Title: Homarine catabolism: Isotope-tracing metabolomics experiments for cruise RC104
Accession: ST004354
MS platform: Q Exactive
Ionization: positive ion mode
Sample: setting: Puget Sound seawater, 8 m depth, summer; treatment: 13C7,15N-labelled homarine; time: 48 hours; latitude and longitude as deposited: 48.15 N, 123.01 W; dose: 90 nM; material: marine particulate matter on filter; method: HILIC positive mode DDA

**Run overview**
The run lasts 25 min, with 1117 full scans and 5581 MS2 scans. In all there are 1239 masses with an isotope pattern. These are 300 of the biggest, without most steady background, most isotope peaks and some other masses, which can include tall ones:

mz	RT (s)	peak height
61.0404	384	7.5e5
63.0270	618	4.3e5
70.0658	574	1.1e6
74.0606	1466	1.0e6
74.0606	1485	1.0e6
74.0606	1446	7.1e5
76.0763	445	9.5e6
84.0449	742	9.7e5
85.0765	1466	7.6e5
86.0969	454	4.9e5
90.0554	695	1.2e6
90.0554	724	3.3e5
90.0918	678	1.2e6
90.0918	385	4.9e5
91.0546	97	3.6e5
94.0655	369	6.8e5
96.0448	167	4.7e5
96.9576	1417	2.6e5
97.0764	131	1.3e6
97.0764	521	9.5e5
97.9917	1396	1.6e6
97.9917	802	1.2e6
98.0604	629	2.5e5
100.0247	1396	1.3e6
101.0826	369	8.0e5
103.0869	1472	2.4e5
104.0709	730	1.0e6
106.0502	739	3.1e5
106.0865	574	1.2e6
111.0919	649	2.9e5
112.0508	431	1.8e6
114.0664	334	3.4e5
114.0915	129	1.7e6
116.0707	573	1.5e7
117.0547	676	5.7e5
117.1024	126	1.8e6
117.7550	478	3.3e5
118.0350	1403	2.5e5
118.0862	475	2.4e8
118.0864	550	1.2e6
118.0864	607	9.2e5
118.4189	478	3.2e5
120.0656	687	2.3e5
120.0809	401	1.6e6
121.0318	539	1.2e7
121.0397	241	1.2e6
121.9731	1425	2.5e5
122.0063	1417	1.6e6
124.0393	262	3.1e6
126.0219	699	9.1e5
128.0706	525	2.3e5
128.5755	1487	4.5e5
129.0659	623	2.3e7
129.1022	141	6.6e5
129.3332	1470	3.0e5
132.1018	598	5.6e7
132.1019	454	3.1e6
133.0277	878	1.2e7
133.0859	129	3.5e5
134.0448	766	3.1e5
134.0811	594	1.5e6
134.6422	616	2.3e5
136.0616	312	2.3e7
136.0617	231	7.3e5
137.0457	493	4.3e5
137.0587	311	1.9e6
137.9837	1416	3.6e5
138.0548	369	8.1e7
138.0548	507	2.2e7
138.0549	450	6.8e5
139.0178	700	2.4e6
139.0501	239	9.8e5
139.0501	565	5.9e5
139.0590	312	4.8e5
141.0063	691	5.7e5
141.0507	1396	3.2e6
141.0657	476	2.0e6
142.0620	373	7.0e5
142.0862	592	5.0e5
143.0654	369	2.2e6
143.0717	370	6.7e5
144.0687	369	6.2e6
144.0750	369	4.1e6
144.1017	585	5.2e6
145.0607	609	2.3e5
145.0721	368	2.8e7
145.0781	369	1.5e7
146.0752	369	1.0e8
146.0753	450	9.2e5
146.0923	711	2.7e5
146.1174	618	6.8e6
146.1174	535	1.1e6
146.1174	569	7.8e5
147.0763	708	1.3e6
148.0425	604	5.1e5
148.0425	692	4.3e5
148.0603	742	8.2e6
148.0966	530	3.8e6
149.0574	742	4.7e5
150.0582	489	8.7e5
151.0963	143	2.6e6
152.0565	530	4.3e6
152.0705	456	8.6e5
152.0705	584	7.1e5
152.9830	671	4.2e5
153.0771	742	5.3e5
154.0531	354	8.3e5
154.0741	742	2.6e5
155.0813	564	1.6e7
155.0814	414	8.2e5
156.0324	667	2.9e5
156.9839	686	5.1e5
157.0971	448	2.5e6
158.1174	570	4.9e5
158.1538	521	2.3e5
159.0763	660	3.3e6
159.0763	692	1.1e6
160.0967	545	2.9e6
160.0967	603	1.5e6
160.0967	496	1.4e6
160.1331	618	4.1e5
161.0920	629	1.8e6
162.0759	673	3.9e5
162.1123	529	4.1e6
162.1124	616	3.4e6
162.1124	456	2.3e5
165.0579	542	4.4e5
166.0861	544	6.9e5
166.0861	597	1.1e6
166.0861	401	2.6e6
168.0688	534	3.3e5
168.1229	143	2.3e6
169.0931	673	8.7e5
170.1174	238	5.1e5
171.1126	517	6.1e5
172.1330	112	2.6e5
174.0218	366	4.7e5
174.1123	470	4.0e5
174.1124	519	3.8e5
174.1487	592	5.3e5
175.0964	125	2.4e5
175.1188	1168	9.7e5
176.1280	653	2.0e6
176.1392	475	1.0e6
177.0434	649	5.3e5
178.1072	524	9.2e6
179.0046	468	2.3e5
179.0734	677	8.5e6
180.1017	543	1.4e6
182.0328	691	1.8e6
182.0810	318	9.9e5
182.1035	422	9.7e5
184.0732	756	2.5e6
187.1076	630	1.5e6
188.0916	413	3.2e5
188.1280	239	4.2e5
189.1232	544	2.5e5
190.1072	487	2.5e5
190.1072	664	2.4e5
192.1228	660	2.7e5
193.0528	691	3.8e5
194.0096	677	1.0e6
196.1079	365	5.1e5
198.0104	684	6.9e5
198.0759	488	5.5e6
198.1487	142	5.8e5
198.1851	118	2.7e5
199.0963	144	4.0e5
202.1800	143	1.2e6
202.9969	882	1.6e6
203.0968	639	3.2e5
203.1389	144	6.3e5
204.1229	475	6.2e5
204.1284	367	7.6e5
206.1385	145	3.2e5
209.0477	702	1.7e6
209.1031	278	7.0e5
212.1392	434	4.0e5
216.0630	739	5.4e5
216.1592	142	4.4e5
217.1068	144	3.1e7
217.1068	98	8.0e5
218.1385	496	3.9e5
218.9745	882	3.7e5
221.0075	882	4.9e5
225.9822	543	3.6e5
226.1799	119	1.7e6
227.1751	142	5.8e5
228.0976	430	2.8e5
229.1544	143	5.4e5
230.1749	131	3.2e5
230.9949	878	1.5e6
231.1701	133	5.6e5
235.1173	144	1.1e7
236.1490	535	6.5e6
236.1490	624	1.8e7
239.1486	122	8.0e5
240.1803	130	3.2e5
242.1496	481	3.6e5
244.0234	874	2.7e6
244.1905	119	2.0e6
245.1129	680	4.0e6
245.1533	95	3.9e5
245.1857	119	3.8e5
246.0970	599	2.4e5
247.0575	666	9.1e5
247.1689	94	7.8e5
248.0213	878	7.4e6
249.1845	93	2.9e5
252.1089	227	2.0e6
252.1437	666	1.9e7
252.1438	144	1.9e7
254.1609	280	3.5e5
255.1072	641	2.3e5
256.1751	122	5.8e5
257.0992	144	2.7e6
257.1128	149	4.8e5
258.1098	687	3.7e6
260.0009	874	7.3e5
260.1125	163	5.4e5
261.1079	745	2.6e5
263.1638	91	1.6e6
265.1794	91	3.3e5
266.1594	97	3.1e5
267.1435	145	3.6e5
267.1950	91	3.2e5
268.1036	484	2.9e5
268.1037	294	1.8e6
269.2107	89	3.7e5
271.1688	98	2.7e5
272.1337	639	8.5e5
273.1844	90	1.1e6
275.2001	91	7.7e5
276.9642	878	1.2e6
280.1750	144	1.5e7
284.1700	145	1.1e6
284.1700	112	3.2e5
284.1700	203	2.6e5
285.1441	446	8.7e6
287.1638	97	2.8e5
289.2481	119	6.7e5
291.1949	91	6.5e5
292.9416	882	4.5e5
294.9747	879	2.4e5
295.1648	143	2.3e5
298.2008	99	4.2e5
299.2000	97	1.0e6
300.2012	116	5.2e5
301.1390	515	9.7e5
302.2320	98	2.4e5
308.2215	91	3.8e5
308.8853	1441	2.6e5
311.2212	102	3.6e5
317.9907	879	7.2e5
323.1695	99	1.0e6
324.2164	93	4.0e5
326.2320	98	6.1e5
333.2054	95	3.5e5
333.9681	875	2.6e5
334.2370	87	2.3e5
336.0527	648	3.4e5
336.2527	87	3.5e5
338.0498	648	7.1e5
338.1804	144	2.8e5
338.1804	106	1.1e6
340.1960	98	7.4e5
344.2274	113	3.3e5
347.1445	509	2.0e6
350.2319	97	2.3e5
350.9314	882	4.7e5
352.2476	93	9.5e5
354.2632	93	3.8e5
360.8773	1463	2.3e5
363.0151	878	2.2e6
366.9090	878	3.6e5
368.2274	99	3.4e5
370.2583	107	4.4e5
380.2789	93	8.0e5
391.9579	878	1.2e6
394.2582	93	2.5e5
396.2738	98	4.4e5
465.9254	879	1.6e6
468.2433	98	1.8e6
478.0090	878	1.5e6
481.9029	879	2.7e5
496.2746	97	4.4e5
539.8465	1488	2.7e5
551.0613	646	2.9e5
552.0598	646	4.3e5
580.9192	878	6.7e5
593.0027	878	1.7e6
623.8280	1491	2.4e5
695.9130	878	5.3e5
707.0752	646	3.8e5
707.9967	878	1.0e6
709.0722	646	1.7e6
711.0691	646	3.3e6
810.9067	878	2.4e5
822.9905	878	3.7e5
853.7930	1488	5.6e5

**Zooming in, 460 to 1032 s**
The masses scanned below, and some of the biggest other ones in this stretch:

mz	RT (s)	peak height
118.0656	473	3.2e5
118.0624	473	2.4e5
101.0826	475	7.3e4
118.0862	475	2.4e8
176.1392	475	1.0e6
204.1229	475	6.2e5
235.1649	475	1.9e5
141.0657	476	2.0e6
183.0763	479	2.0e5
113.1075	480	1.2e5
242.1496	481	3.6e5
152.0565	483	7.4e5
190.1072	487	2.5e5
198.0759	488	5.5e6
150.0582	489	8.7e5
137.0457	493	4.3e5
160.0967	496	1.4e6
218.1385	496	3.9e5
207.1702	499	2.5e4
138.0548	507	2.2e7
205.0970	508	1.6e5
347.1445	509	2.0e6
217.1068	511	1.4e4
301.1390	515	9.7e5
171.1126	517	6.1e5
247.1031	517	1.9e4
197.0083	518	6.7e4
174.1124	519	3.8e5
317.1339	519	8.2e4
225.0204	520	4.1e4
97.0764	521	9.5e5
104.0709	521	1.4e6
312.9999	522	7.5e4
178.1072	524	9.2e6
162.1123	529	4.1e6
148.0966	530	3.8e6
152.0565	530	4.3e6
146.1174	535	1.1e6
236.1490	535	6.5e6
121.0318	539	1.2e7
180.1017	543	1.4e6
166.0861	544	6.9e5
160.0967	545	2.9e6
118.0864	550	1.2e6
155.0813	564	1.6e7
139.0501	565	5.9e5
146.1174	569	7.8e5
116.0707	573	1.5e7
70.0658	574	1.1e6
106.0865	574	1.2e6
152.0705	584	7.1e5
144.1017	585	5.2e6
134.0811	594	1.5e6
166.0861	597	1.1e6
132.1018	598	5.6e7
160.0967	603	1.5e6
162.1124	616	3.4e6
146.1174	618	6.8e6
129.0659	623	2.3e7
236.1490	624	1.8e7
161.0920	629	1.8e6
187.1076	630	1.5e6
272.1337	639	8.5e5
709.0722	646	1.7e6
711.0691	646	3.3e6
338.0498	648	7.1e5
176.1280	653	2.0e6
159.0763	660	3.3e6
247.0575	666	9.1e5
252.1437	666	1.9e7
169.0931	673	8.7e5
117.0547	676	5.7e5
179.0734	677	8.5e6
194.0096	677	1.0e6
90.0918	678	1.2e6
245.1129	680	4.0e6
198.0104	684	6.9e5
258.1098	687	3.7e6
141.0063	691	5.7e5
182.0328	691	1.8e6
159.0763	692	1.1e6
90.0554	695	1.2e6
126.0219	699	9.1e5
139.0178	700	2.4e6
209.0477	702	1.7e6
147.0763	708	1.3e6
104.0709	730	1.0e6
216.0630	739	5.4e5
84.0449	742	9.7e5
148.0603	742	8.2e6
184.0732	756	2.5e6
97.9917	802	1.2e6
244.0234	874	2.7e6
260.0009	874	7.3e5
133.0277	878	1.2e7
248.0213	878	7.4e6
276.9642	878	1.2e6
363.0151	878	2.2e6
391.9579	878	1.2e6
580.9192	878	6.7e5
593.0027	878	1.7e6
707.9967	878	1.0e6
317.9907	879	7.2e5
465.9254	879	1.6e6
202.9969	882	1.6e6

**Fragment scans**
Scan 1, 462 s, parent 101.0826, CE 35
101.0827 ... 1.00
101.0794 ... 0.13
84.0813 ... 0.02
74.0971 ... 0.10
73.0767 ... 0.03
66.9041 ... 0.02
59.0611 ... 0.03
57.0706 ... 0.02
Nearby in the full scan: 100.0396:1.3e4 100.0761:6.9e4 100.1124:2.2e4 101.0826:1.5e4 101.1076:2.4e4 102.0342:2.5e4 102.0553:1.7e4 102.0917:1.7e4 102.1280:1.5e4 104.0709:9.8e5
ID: Small ions: 84.0813 C5H10N+, 73.0767 C3H9N2+. Commonly read as 84.0813 (lysine or pipecolate immonium), though other structures fit. The spectrum may be mixed.

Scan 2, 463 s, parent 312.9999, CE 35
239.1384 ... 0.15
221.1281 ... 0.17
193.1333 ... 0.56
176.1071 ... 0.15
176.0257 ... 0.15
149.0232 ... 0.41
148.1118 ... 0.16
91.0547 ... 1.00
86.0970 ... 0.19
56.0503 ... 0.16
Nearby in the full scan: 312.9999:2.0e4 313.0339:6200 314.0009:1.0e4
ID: Small ions: 91.0547 C7H7+, 86.0970 C5H12N+. Commonly read as 91.0547 (benzyl or tropylium), 86.0970 (leucine or isoleucine immonium), though other structures fit.

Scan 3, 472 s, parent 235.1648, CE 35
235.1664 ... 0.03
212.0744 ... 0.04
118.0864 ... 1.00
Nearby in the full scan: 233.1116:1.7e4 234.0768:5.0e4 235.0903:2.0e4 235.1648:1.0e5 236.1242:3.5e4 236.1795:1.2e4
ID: Ion formula C10H23N2O4+; adduct and structure open.
Peaks:
m/z 235.1664 C10H23N2O4+ (precursor)
m/z 118.0864 C5H12NO2+

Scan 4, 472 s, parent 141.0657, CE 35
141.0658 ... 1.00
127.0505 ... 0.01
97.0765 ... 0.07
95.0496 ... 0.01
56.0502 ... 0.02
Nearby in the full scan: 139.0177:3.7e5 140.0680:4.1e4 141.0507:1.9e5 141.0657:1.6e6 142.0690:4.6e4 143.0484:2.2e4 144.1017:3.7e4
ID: C6H9N2O2+; most likely C6H8N2O2 as [M+H]+. No structure assigned.
Peaks:
m/z 141.0658 C6H9N2O2+ (precursor)
m/z 127.0505 C5H7N2O2+
m/z 97.0765 C5H9N2+
m/z 56.0502 C3H6N+

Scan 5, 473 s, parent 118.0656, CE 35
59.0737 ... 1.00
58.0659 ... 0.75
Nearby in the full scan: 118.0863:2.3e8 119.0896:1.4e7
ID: Ion formula C8H8N+; adduct and structure open. The spectrum may be mixed.

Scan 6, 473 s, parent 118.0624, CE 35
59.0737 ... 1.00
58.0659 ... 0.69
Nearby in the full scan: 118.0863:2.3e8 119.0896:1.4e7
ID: Tentative composition C6H9NNa+. Another ion of the same compound would help confirm this. The spectrum may be mixed.

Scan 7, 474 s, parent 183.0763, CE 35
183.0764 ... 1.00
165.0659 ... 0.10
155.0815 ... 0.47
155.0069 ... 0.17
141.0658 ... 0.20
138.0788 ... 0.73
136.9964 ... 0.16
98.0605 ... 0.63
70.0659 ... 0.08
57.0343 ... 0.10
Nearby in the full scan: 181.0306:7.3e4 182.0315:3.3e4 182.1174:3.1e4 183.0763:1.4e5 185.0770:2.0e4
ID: Ion formula C8H11N2O3+; adduct and structure open.
Peaks:
m/z 183.0764 C8H11N2O3+ (precursor)
m/z 165.0659 C8H9N2O2+
m/z 155.0815 C7H11N2O2+
m/z 141.0658 C6H9N2O2+
m/z 138.0788 C7H10N2O+•
m/z 98.0605 C5H8NO+
m/z 70.0659 C4H8N+
m/z 57.0343 C3H5O+

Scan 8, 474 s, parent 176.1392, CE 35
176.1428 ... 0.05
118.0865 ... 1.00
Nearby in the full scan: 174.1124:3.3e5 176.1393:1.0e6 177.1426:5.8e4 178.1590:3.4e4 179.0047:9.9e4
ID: Ion formula C7H18N3O2+; adduct and structure open.
Ranked candidates:
0.18 3-[bis(2-hydroxyethyl)amino]propanimidamide, N=C(N)CCN(CCO)CCO as [M+H]+
0.04 3-[Bis(2-hydroxyethyl)amino]propanenitrile, N#CCCN(CCO)CCO as [M+NH4]+
0.78 other
Peaks:
m/z 118.0865 C5H12NO2+

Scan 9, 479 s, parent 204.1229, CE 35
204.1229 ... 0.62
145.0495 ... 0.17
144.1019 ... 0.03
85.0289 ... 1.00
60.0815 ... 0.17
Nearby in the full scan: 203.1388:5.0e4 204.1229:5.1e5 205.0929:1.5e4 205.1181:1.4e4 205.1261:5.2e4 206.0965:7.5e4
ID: Ion formula C9H18NO4+; adduct and structure open. Likely class: Carboxylic acids and derivatives.
Peaks:
m/z 204.1229 C9H18NO4+ (precursor)
m/z 145.0495 C6H9O4+
m/z 85.0289 C4H5O2+
m/z 60.0815 C3H10N+

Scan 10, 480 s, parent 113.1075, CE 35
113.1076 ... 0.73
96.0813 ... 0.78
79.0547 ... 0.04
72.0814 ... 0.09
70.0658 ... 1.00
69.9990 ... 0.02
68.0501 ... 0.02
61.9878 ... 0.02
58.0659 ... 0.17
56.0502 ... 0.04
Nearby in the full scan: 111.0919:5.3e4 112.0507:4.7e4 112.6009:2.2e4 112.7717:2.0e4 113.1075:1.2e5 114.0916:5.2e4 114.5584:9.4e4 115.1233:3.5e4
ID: C6H13N2+; most likely C6H12N2 as [M+H]+. No structure assigned.
Peaks:
m/z 113.1076 C6H13N2+ (precursor)
m/z 96.0813 C6H10N+
m/z 72.0814 C4H10N+
m/z 70.0658 C4H8N+
m/z 58.0659 C3H8N+

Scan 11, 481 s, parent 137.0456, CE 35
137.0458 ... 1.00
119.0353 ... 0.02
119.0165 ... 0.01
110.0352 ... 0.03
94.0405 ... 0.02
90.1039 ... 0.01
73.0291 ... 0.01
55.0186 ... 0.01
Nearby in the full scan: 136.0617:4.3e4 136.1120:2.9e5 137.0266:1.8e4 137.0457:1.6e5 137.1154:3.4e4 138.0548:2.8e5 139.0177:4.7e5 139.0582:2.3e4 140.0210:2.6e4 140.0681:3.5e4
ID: Tentatively Hypoxanthine, Oc1ncnc2nc[nH]c12 (C5H4N4O, [M+H]+). Likely class: Imidazopyrimidines.
Ranked candidates for C5H4N4O [M+H]+:
0.59 Hypoxanthine, Oc1ncnc2nc[nH]c12
0.12 Allopurinol, Oc1ncnc2n[nH]cc12
0.05 2-Hydroxypurine, O=c1ncc2[nH]cnc2[nH]1
0.03 3,4-dihydroimidazo[4,5-b]pyrazin-5-one, O=c1cnc2nc[nH]c2[nH]1
0.21 other
Peaks:
m/z 137.0458 C5H5N4O+ (precursor)
m/z 119.0353 C5H3N4+
m/z 110.0352 C4H4N3O+
m/z 94.0405 C4H4N3+
m/z 55.0186 C3H3O+

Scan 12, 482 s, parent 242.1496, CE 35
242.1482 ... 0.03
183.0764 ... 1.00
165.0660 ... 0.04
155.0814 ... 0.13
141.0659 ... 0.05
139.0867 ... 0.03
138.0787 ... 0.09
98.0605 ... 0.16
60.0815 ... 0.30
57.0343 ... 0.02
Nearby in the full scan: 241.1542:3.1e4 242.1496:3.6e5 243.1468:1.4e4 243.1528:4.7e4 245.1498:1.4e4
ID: C11H20N3O3+ fits the precursor's mass; [M+H]+ of C11H19N3O3. Structure not assigned.
Peaks:
m/z 242.1482 C11H20N3O3+ (precursor)
m/z 183.0764 C8H11N2O3+
m/z 155.0814 C7H11N2O2+
m/z 141.0659 C6H9N2O2+
m/z 98.0605 C5H8NO+
m/z 60.0815 C3H10N+

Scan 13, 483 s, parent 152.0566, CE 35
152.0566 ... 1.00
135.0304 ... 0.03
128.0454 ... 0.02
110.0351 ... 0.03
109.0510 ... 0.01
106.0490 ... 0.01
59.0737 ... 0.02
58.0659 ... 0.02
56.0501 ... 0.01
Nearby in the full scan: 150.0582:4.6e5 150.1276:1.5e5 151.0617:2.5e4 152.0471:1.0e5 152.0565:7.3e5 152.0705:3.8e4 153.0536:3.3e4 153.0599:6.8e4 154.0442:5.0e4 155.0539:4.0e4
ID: Ion formula C5H6N5O+; adduct and structure open. Likely class: Imidazopyrimidines.
Peaks:
m/z 152.0566 C5H6N5O+ (precursor)
m/z 135.0304 C5H3N4O+
m/z 110.0351 C4H4N3O+
m/z 109.0510 C4H5N4+
m/z 56.0501 C3H6N+

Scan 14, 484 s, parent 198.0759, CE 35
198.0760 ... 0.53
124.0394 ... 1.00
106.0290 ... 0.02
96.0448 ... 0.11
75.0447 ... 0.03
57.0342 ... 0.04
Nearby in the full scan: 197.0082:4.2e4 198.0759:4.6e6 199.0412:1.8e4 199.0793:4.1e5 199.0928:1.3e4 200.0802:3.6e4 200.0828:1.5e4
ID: Ion formula C9H12NO4+; adduct and structure open. Possibly formed in the source.
Peaks:
m/z 198.0760 C9H12NO4+ (precursor)
m/z 124.0394 C6H6NO2+
m/z 96.0448 C5H6NO+
m/z 57.0342 C3H5O+

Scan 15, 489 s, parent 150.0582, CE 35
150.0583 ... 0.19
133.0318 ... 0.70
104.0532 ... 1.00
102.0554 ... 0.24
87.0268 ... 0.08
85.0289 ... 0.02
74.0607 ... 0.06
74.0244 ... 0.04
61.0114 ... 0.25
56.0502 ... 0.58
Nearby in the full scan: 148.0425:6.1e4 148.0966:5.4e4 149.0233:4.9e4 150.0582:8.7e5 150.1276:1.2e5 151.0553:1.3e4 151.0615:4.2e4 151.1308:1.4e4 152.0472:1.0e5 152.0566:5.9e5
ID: [M+H]+, C5H11NO2S, CSCCC(N)C(=O)O, Methionine [level 2]. Compound class: Carboxylic acids and derivatives.
Peaks:
m/z 150.0583 C5H12NO2S+ (precursor)
m/z 133.0318 C5H9O2S+
m/z 104.0532 C4H10NS+
m/z 102.0554 C4H8NO2+
m/z 87.0268 C4H7S+
m/z 85.0289 C4H5O2+
m/z 74.0607 C3H8NO+
m/z 74.0244 C2H4NO2+
m/z 61.0114 C2H5S+
m/z 56.0502 C3H6N+

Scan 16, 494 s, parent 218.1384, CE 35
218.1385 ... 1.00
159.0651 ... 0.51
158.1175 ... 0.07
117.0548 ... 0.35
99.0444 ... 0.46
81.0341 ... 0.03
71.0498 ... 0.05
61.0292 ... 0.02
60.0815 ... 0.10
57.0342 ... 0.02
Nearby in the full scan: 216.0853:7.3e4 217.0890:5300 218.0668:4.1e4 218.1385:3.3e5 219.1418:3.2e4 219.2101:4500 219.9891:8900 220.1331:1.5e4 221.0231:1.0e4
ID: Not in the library, but it fragments like Carnitine (C[N+](C)(C)CC(O)CC(=O)[O-]) offset by +56.0262 = +C3H4O. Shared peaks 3, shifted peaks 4. Formula C10H19NO4, [M+H]+. The link is tentative.
Peaks:
m/z 218.1385 C10H20NO4+ (precursor)
m/z 159.0651 C7H11O4+
m/z 158.1175 C8H16NO2+
m/z 117.0548 C5H9O3+
m/z 99.0444 C5H7O2+
m/z 61.0292 C2H5O2+
m/z 60.0815 C3H10N+
m/z 57.0342 C3H5O+

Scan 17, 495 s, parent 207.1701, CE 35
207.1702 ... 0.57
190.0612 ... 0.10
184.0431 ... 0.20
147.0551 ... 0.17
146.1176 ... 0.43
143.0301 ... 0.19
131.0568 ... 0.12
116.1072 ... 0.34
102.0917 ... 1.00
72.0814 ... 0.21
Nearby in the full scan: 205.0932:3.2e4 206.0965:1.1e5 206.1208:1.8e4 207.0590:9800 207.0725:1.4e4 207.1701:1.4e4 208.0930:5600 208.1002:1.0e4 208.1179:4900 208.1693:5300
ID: Tentative composition C9H23N2O3+. Another ion of the same compound would help confirm this. The spectrum may be mixed.
Peaks:
m/z 207.1702 C9H23N2O3+ (precursor)
m/z 146.1176 C7H16NO2+
m/z 116.1072 C6H14NO+
m/z 102.0917 C5H12NO+
m/z 72.0814 C4H10N+

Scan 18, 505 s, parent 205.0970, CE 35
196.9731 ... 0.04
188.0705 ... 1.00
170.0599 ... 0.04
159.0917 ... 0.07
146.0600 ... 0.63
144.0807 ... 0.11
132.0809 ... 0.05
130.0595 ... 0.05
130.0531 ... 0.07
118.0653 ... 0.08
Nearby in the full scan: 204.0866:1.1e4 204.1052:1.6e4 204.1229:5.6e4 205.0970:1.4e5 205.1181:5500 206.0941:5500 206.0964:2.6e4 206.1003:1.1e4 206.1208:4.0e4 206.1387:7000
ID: [M+H]+, C11H12N2O2, NC(Cc1c[nH]c2ccccc12)C(=O)O, Tryptophan [level 2] Alternative with the same formula: O=C(O)CNCc1c[nH]c2ccccc12. Class: Indoles and derivatives.
Peaks:
m/z 188.0705 C11H10NO2+
m/z 170.0599 C11H8NO+
m/z 159.0917 C10H11N2+
m/z 146.0600 C9H8NO+
m/z 144.0807 C10H10N+
m/z 132.0809 C9H10N+
m/z 118.0653 C8H8N+

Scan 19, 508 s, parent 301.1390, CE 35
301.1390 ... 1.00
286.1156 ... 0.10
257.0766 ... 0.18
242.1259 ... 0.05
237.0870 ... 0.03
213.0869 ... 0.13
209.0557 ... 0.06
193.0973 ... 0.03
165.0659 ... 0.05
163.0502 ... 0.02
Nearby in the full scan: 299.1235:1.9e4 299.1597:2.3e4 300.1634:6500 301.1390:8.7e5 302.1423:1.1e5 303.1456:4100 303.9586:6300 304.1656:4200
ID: C13H21N2O6+; most likely C13H20N2O6 as [M+H]+. No structure assigned. Likely class: Carboxylic acids and derivatives.
Peaks:
m/z 301.1390 C13H21N2O6+ (precursor)
m/z 257.0766 C10H13N2O6+
m/z 242.1259 C11H18N2O4+•
m/z 237.0870 C11H13N2O4+
m/z 213.0869 C9H13N2O4+
m/z 193.0973 C10H13N2O2+
m/z 165.0659 C8H9N2O2+
m/z 163.0502 C8H7N2O2+

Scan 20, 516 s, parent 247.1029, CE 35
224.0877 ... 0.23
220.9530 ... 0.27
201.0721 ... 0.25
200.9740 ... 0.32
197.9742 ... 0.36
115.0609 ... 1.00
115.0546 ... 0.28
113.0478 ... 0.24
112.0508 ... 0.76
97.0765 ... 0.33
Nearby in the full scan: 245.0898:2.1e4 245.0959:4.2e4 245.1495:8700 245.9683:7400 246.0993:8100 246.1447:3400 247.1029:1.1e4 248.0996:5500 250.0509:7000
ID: Neutral losses: C5H8O4 to 115.0609. Small ions: 112.0508 C4H6N3O+.

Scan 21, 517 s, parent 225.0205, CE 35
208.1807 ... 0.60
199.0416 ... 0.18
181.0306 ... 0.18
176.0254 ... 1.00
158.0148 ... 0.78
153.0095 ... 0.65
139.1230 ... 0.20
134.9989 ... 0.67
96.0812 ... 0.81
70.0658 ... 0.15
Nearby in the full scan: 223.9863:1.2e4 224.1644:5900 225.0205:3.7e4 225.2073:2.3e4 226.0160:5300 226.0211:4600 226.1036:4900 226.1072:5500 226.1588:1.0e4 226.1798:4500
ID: Neutral losses: CO2 to 181.0306.

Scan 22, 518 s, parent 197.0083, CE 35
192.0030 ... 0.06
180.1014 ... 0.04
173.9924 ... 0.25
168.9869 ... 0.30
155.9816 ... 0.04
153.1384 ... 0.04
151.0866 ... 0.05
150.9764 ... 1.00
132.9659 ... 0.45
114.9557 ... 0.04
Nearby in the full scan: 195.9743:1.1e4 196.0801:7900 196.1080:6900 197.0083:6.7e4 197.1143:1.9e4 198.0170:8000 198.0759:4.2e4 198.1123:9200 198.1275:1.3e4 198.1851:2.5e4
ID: Reads as inorganic or metal-containing ion.

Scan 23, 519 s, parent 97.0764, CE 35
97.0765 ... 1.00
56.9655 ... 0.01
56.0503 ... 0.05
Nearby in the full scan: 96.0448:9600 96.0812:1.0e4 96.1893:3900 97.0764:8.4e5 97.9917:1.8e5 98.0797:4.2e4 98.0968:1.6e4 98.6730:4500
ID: Ion formula C5H9N2+; adduct and structure open.
Peaks:
m/z 97.0765 C5H9N2+ (precursor)
m/z 56.0503 C3H6N+

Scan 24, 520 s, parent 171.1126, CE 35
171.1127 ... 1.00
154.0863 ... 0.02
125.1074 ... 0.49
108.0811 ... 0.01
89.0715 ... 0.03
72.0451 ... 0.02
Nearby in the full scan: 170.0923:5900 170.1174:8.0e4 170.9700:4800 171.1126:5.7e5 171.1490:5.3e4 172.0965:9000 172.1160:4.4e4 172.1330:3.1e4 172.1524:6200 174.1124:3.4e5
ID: C8H15N2O2+; most likely C8H14N2O2 as [M+H]+. No structure assigned. Likely class: Carboxylic acids and derivatives.
Peaks:
m/z 171.1127 C8H15N2O2+ (precursor)
m/z 125.1074 C7H13N2+
m/z 89.0715 C3H9N2O+
m/z 72.0451 C3H6NO+

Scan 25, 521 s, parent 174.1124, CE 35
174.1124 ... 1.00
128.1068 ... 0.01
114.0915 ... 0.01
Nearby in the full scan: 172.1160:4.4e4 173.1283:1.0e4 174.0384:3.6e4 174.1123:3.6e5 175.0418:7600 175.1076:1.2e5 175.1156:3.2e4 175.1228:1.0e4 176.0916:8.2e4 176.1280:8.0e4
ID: Ion formula C8H16NO3+; adduct and structure open. This scan alone may not settle the call.
Ranked candidates for C8H15NO3 [M+H]+:
0.09 methyl 2-amino-5-methyl-3-oxohexanoate, COC(=O)C(N)C(=O)CC(C)C
0.03 3,4-dihydroxy-3-methyl-5-propan-2-ylpyrrolidin-2-one, CC(C)C1NC(=O)C(C)(O)C1O
0.88 other
Peaks:
m/z 174.1124 C8H16NO3+ (precursor)
m/z 128.1068 C7H14NO+
m/z 114.0915 C6H12NO+

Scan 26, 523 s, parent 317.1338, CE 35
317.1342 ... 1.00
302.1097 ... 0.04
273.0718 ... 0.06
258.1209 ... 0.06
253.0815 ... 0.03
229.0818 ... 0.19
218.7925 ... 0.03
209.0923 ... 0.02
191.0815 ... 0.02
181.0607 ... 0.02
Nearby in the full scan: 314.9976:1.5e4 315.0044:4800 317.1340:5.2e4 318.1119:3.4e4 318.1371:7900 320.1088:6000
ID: C13H21N2O7+; most likely C13H20N2O7 as [M+H]+. No structure assigned. Likely class: Carboxylic acids and derivatives.
Ranked candidates for C13H20N2O7 [M+H]+:
0.13 COC1=C(NCC(=O)O)CC(O)(CO)CC1=NC=C(O)CO (in silico)
0.04 COC1=C(NC(C)C(=O)O)CC(O)(CO)CC1=NCC(=O)O (in silico)
0.03 COC1=C(NC(CO)C(=O)O)CC(CO)CC1=NCC(=O)O
0.80 other
Peaks:
m/z 317.1342 C13H21N2O7+ (precursor)
m/z 273.0718 C10H13N2O7+
m/z 258.1209 C11H18N2O5+•
m/z 229.0818 C9H13N2O5+
m/z 209.0923 C10H13N2O3+
m/z 191.0815 C10H11N2O2+
m/z 181.0607 C8H9N2O3+

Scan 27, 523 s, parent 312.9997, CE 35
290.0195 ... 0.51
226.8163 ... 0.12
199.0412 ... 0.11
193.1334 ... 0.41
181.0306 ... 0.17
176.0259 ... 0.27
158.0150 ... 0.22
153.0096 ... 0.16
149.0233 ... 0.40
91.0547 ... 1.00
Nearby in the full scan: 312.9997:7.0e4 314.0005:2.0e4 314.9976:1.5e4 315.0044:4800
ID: Small ions: 149.0233 C8H5O3+, 91.0547 C7H7+. Commonly read as 149.0233 (phthalate), 91.0547 (benzyl or tropylium), though other structures fit.

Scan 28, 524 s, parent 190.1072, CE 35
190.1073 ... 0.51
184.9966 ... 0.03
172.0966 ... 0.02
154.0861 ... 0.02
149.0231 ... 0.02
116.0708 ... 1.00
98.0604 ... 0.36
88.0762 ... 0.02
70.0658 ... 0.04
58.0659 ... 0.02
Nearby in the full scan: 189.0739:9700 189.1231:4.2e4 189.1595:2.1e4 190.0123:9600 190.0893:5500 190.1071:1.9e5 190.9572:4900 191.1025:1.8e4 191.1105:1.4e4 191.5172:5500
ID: Ion formula C8H16NO4+; adduct and structure open. Likely class: Carboxylic acids and derivatives.
Peaks:
m/z 190.1073 C8H16NO4+ (precursor)
m/z 116.0708 C5H10NO2+
m/z 98.0604 C5H8NO+
m/z 70.0658 C4H8N+

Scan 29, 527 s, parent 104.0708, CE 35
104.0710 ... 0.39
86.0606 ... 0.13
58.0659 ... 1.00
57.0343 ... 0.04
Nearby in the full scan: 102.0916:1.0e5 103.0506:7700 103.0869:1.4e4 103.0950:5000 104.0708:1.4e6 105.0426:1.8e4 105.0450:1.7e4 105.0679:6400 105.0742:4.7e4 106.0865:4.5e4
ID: Tentatively 3-aminoisobutanoic acid, CC(CN)C(=O)O or a related isomer (C4H9NO2, [M+H]+).
Ranked candidates for C4H9NO2 [M+H]+:
0.35 3-aminoisobutanoic acid, CC(CN)C(=O)O
0.65 other
Peaks:
m/z 104.0710 C4H10NO2+ (precursor)
m/z 86.0606 C4H8NO+
m/z 58.0659 C3H8N+

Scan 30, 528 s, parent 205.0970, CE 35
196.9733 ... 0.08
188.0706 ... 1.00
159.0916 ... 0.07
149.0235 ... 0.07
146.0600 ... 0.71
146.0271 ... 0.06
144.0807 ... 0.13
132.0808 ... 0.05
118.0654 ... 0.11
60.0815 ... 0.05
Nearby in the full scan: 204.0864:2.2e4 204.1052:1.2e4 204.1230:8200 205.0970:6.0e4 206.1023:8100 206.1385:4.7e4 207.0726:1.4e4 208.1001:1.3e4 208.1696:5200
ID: Neutral formula C11H12N2O2 ([M+H]+); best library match Tryptophan, SMILES NC(Cc1c[nH]c2ccccc12)C(=O)O. The spectrum does not separate it from O=C(O)CNCc1c[nH]c2ccccc12. Class: Indoles and derivatives.
Peaks:
m/z 188.0706 C11H10NO2+
m/z 159.0916 C10H11N2+
m/z 146.0600 C9H8NO+
m/z 144.0807 C10H10N+
m/z 132.0808 C9H10N+
m/z 118.0654 C8H8N+

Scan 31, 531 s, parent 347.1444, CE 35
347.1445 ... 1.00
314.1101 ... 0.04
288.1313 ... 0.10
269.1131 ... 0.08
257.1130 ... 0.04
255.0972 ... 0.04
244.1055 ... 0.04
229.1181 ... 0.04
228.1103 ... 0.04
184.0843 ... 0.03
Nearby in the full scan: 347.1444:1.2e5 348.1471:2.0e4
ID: C14H23N2O8+; most likely C14H22N2O8 as [M+H]+. No structure assigned. Likely class: Carboxylic acids and derivatives.
Ranked candidates for C14H22N2O8 [M+H]+:
0.12 Porphyra-334, COC1=C(NC(C(=O)O)C(C)O)CC(O)(CO)CC1=NCC(=O)O
0.88 other
Peaks:
m/z 347.1445 C14H23N2O8+ (precursor)
m/z 269.1131 C12H17N2O5+
m/z 257.1130 C11H17N2O5+
m/z 244.1055 C10H16N2O5+•
m/z 229.1181 C10H17N2O4+
m/z 228.1103 C10H16N2O4+•
m/z 184.0843 C8H12N2O3+•

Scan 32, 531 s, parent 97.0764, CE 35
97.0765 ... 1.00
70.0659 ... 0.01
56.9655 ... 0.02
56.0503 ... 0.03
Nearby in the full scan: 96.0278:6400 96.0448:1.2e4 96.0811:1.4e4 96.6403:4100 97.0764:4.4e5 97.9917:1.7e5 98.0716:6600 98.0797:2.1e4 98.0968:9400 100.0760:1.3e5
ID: Tentative composition C5H9N2+.
Peaks:
m/z 97.0765 C5H9N2+ (precursor)
m/z 70.0659 C4H8N+
m/z 56.0503 C3H6N+

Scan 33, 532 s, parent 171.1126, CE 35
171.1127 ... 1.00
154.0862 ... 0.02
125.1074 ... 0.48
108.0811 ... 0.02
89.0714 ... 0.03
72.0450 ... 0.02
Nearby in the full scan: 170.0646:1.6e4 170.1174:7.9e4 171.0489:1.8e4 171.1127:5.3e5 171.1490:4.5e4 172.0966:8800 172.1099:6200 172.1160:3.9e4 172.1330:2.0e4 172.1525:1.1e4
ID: C8H15N2O2+; most likely C8H14N2O2 as [M+H]+. No structure assigned. Likely class: Carboxylic acids and derivatives.
Peaks:
m/z 171.1127 C8H15N2O2+ (precursor)
m/z 154.0862 C8H12NO2+
m/z 125.1074 C7H13N2+
m/z 89.0714 C3H9N2O+
m/z 72.0450 C3H6NO+

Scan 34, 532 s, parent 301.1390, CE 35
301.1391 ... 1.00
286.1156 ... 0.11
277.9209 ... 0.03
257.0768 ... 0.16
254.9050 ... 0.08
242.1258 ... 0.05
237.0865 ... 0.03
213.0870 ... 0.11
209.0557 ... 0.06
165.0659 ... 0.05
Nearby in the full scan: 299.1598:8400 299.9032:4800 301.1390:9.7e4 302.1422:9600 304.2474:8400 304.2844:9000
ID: C13H21N2O6+; most likely C13H20N2O6 as [M+H]+. No structure assigned. Likely class: Carboxylic acids and derivatives.
Peaks:
m/z 301.1391 C13H21N2O6+ (precursor)
m/z 257.0768 C10H13N2O6+
m/z 242.1258 C11H18N2O4+•
m/z 213.0870 C9H13N2O4+
m/z 165.0659 C8H9N2O2+

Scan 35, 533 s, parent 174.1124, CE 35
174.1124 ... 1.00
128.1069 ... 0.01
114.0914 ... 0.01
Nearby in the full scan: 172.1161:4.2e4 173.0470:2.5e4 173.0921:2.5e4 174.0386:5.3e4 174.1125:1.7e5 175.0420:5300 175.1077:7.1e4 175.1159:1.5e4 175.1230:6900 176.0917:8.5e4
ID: C8H16NO3+; most likely C8H15NO3 as [M+H]+. No structure assigned. This scan alone may not settle the call.
Peaks:
m/z 174.1124 C8H16NO3+ (precursor)
m/z 128.1069 C7H14NO+
m/z 114.0914 C6H12NO+

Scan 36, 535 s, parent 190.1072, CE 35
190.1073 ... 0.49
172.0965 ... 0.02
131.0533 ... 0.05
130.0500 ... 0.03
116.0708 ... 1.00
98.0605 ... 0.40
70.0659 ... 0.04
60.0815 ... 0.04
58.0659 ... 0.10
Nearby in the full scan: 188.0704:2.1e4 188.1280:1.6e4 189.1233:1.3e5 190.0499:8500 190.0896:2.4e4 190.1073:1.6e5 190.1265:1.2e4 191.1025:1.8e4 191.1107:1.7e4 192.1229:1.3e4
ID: Ion formula C8H16NO4+; adduct and structure open. Likely class: Carboxylic acids and derivatives.
Peaks:
m/z 190.1073 C8H16NO4+ (precursor)
m/z 116.0708 C5H10NO2+
m/z 98.0605 C5H8NO+
m/z 70.0659 C4H8N+
m/z 58.0659 C3H8N+

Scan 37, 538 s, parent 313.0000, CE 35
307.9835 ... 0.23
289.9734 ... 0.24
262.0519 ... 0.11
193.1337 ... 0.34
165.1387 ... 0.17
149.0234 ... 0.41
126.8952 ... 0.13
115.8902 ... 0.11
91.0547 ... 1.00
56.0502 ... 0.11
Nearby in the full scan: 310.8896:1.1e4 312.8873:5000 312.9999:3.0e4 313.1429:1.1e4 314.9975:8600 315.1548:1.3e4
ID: Small ions: 149.0234 C8H5O3+, 91.0547 C7H7+. Commonly read as 149.0234 (phthalate), 91.0547 (benzyl or tropylium), though other structures fit.

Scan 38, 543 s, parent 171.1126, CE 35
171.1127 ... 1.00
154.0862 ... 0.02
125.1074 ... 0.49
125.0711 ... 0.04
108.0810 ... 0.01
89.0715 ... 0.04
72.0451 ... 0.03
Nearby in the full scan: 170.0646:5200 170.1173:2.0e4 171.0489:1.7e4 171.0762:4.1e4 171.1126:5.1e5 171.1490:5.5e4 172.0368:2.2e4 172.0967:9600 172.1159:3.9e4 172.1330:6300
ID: C8H15N2O2+; most likely C8H14N2O2 as [M+H]+. No structure assigned. Likely class: Carboxylic acids and derivatives.
Peaks:
m/z 171.1127 C8H15N2O2+ (precursor)
m/z 154.0862 C8H12NO2+
m/z 125.1074 C7H13N2+
m/z 125.0711 C6H9N2O+
m/z 89.0715 C3H9N2O+
m/z 72.0451 C3H6NO+

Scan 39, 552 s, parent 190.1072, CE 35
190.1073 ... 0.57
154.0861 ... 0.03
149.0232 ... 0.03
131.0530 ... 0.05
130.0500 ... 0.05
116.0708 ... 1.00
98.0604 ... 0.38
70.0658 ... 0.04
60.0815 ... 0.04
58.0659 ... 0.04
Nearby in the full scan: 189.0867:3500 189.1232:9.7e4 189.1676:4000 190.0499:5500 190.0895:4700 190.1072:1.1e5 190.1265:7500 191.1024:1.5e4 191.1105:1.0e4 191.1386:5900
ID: Ion formula C8H16NO4+; adduct and structure open. Likely class: Carboxylic acids and derivatives.
Peaks:
m/z 190.1073 C8H16NO4+ (precursor)
m/z 130.0500 C5H8NO3+
m/z 116.0708 C5H10NO2+
m/z 98.0604 C5H8NO+
m/z 70.0658 C4H8N+
m/z 60.0815 C3H10N+
m/z 58.0659 C3H8N+

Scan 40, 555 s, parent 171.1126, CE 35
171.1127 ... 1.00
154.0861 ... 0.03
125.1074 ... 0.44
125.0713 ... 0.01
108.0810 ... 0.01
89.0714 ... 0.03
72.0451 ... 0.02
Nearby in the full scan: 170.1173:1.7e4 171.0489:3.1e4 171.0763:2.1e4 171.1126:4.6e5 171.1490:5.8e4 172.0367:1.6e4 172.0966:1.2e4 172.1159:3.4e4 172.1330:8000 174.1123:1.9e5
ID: C8H15N2O2+; most likely C8H14N2O2 as [M+H]+. No structure assigned. Likely class: Carboxylic acids and derivatives.
Peaks:
m/z 171.1127 C8H15N2O2+ (precursor)
m/z 154.0861 C8H12NO2+
m/z 125.1074 C7H13N2+
m/z 89.0714 C3H9N2O+
m/z 72.0451 C3H6NO+

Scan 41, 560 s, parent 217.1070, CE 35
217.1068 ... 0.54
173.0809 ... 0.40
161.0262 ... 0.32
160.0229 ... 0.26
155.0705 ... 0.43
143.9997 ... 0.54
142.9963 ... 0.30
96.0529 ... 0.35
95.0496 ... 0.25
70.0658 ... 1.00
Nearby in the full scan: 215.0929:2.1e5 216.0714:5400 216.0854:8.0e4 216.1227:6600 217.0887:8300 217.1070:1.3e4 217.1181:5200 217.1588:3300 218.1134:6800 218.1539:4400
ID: Small ions: 155.0705 C8H11O3+, 95.0496 C6H7O+. The spectrum may be mixed.

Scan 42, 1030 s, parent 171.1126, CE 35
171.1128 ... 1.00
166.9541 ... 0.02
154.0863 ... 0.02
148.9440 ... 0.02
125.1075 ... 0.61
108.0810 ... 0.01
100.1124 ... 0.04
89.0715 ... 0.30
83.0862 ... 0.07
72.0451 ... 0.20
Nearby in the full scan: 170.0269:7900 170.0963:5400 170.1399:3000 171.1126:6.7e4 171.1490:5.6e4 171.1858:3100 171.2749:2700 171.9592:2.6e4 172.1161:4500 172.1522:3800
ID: C8H15N2O2+; most likely C8H14N2O2 as [M+H]+. No structure assigned. Likely class: Carboxylic acids and derivatives.
Peaks:
m/z 171.1128 C8H15N2O2+ (precursor)
m/z 125.1075 C7H13N2+
m/z 100.1124 C6H14N+
m/z 89.0715 C3H9N2O+
m/z 83.0862 C6H11+
m/z 72.0451 C3H6NO+

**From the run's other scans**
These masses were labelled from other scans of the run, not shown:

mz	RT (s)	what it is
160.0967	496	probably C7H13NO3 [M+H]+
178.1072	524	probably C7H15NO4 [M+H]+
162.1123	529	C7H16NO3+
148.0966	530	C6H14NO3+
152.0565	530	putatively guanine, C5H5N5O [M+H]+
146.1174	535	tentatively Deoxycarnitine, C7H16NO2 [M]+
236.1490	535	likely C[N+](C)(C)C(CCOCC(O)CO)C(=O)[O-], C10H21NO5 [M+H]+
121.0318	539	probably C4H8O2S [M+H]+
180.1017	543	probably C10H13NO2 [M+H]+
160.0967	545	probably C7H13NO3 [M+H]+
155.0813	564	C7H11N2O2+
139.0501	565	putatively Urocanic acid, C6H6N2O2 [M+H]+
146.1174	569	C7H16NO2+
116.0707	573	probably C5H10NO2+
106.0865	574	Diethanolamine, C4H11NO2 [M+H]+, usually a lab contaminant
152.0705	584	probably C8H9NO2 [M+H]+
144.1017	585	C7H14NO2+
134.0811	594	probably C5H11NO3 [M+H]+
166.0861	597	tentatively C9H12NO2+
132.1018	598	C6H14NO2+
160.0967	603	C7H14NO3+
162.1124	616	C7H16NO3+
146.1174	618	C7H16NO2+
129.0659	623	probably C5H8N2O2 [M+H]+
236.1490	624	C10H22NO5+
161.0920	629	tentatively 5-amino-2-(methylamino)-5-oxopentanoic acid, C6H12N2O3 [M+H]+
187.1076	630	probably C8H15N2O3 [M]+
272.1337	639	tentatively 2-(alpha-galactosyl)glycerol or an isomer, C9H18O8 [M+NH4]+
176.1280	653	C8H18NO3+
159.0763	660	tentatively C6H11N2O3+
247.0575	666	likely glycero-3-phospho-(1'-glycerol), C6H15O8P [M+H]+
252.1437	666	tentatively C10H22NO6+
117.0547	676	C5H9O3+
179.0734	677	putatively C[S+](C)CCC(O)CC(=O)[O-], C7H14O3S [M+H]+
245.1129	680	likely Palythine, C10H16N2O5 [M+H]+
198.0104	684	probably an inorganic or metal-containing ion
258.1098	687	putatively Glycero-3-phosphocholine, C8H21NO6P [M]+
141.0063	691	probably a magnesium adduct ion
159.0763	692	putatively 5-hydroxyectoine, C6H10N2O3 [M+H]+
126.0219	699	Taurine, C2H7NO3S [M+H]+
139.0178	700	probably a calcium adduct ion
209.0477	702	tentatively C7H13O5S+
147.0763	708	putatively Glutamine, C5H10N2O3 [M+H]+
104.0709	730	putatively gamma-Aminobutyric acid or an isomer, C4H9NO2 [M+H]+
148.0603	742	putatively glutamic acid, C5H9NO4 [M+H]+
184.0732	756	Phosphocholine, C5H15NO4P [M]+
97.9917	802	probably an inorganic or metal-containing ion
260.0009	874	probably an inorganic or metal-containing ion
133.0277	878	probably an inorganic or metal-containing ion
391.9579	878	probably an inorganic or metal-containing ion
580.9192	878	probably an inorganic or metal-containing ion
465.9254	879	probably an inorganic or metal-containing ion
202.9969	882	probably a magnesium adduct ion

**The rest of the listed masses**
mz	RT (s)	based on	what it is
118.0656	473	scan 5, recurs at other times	probably C8H8N+ (the spectrum may be mixed) (perhaps background, or a peak's tail)
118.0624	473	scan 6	tentatively C6H9NNa+ (the spectrum may be mixed)
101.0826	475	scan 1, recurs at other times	unassigned (perhaps background, or a peak's tail)
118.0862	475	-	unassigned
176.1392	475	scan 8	C7H18N3O2+
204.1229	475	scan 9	C9H18NO4+
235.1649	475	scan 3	C10H23N2O4+
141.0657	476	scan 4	probably C6H8N2O2 [M+H]+
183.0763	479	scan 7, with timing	C8H11N2O3+, probably an in-source fragment of the molecule that gives 242.1496 (C11H19N3O3)
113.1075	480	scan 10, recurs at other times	probably C6H12N2 [M+H]+ (perhaps background, or a peak's tail)
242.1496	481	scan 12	probably C11H19N3O3 [M+H]+
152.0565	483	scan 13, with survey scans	probably an isotope peak of 150.0582, and not the ion that its scan alone suggests
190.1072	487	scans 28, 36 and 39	C8H16NO4+
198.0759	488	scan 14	C9H12NO4+
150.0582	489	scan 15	putatively Methionine, C5H11NO2S [M+H]+
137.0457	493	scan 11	tentatively Hypoxanthine, C5H4N4O [M+H]+
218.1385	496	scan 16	probably C10H19NO4 [M+H]+
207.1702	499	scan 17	tentatively C9H23N2O3+ (the spectrum may be mixed)
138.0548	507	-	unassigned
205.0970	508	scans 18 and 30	putatively Tryptophan or an isomer, C11H12N2O2 [M+H]+
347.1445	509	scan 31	probably C14H22N2O8 [M+H]+
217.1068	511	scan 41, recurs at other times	unassigned (perhaps background, or a peak's tail)
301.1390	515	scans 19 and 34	probably C13H20N2O6 [M+H]+
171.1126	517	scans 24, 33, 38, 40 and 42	probably C8H14N2O2 [M+H]+
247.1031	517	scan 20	unassigned
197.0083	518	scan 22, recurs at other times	probably an inorganic or metal-containing ion (perhaps background, or a peak's tail)
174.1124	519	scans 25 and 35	probably C8H15NO3 [M+H]+
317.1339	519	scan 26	probably C13H20N2O7 [M+H]+
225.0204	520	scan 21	unassigned
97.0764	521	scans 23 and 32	C5H9N2+
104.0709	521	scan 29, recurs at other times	tentatively 3-aminoisobutanoic acid or an isomer, C4H9NO2 [M+H]+ (perhaps background, or a peak's tail)
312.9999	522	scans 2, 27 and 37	unassigned
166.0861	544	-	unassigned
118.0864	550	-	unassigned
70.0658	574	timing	probably [M+H-2H2O]+ of the molecule that gives 106.0865 (Diethanolamine), usually a lab contaminant
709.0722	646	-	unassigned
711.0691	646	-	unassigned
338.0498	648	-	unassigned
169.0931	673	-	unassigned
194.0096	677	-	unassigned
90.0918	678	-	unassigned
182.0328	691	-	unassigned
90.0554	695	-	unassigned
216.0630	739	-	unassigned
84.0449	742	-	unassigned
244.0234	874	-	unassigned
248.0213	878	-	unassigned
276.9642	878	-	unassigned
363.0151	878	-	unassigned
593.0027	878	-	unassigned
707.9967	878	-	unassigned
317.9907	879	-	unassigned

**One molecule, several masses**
- At 481 s, 2 masses probably come from one molecule, C11H19N3O3: 242.1496 [M+H]+ and 183.0763 fragment.
- At 574 s, 2 masses probably come from one molecule, Diethanolamine (C4H11NO2), usually a lab contaminant: 106.0865 [M+H]+ and 70.0658 [M+H-2H2O]+.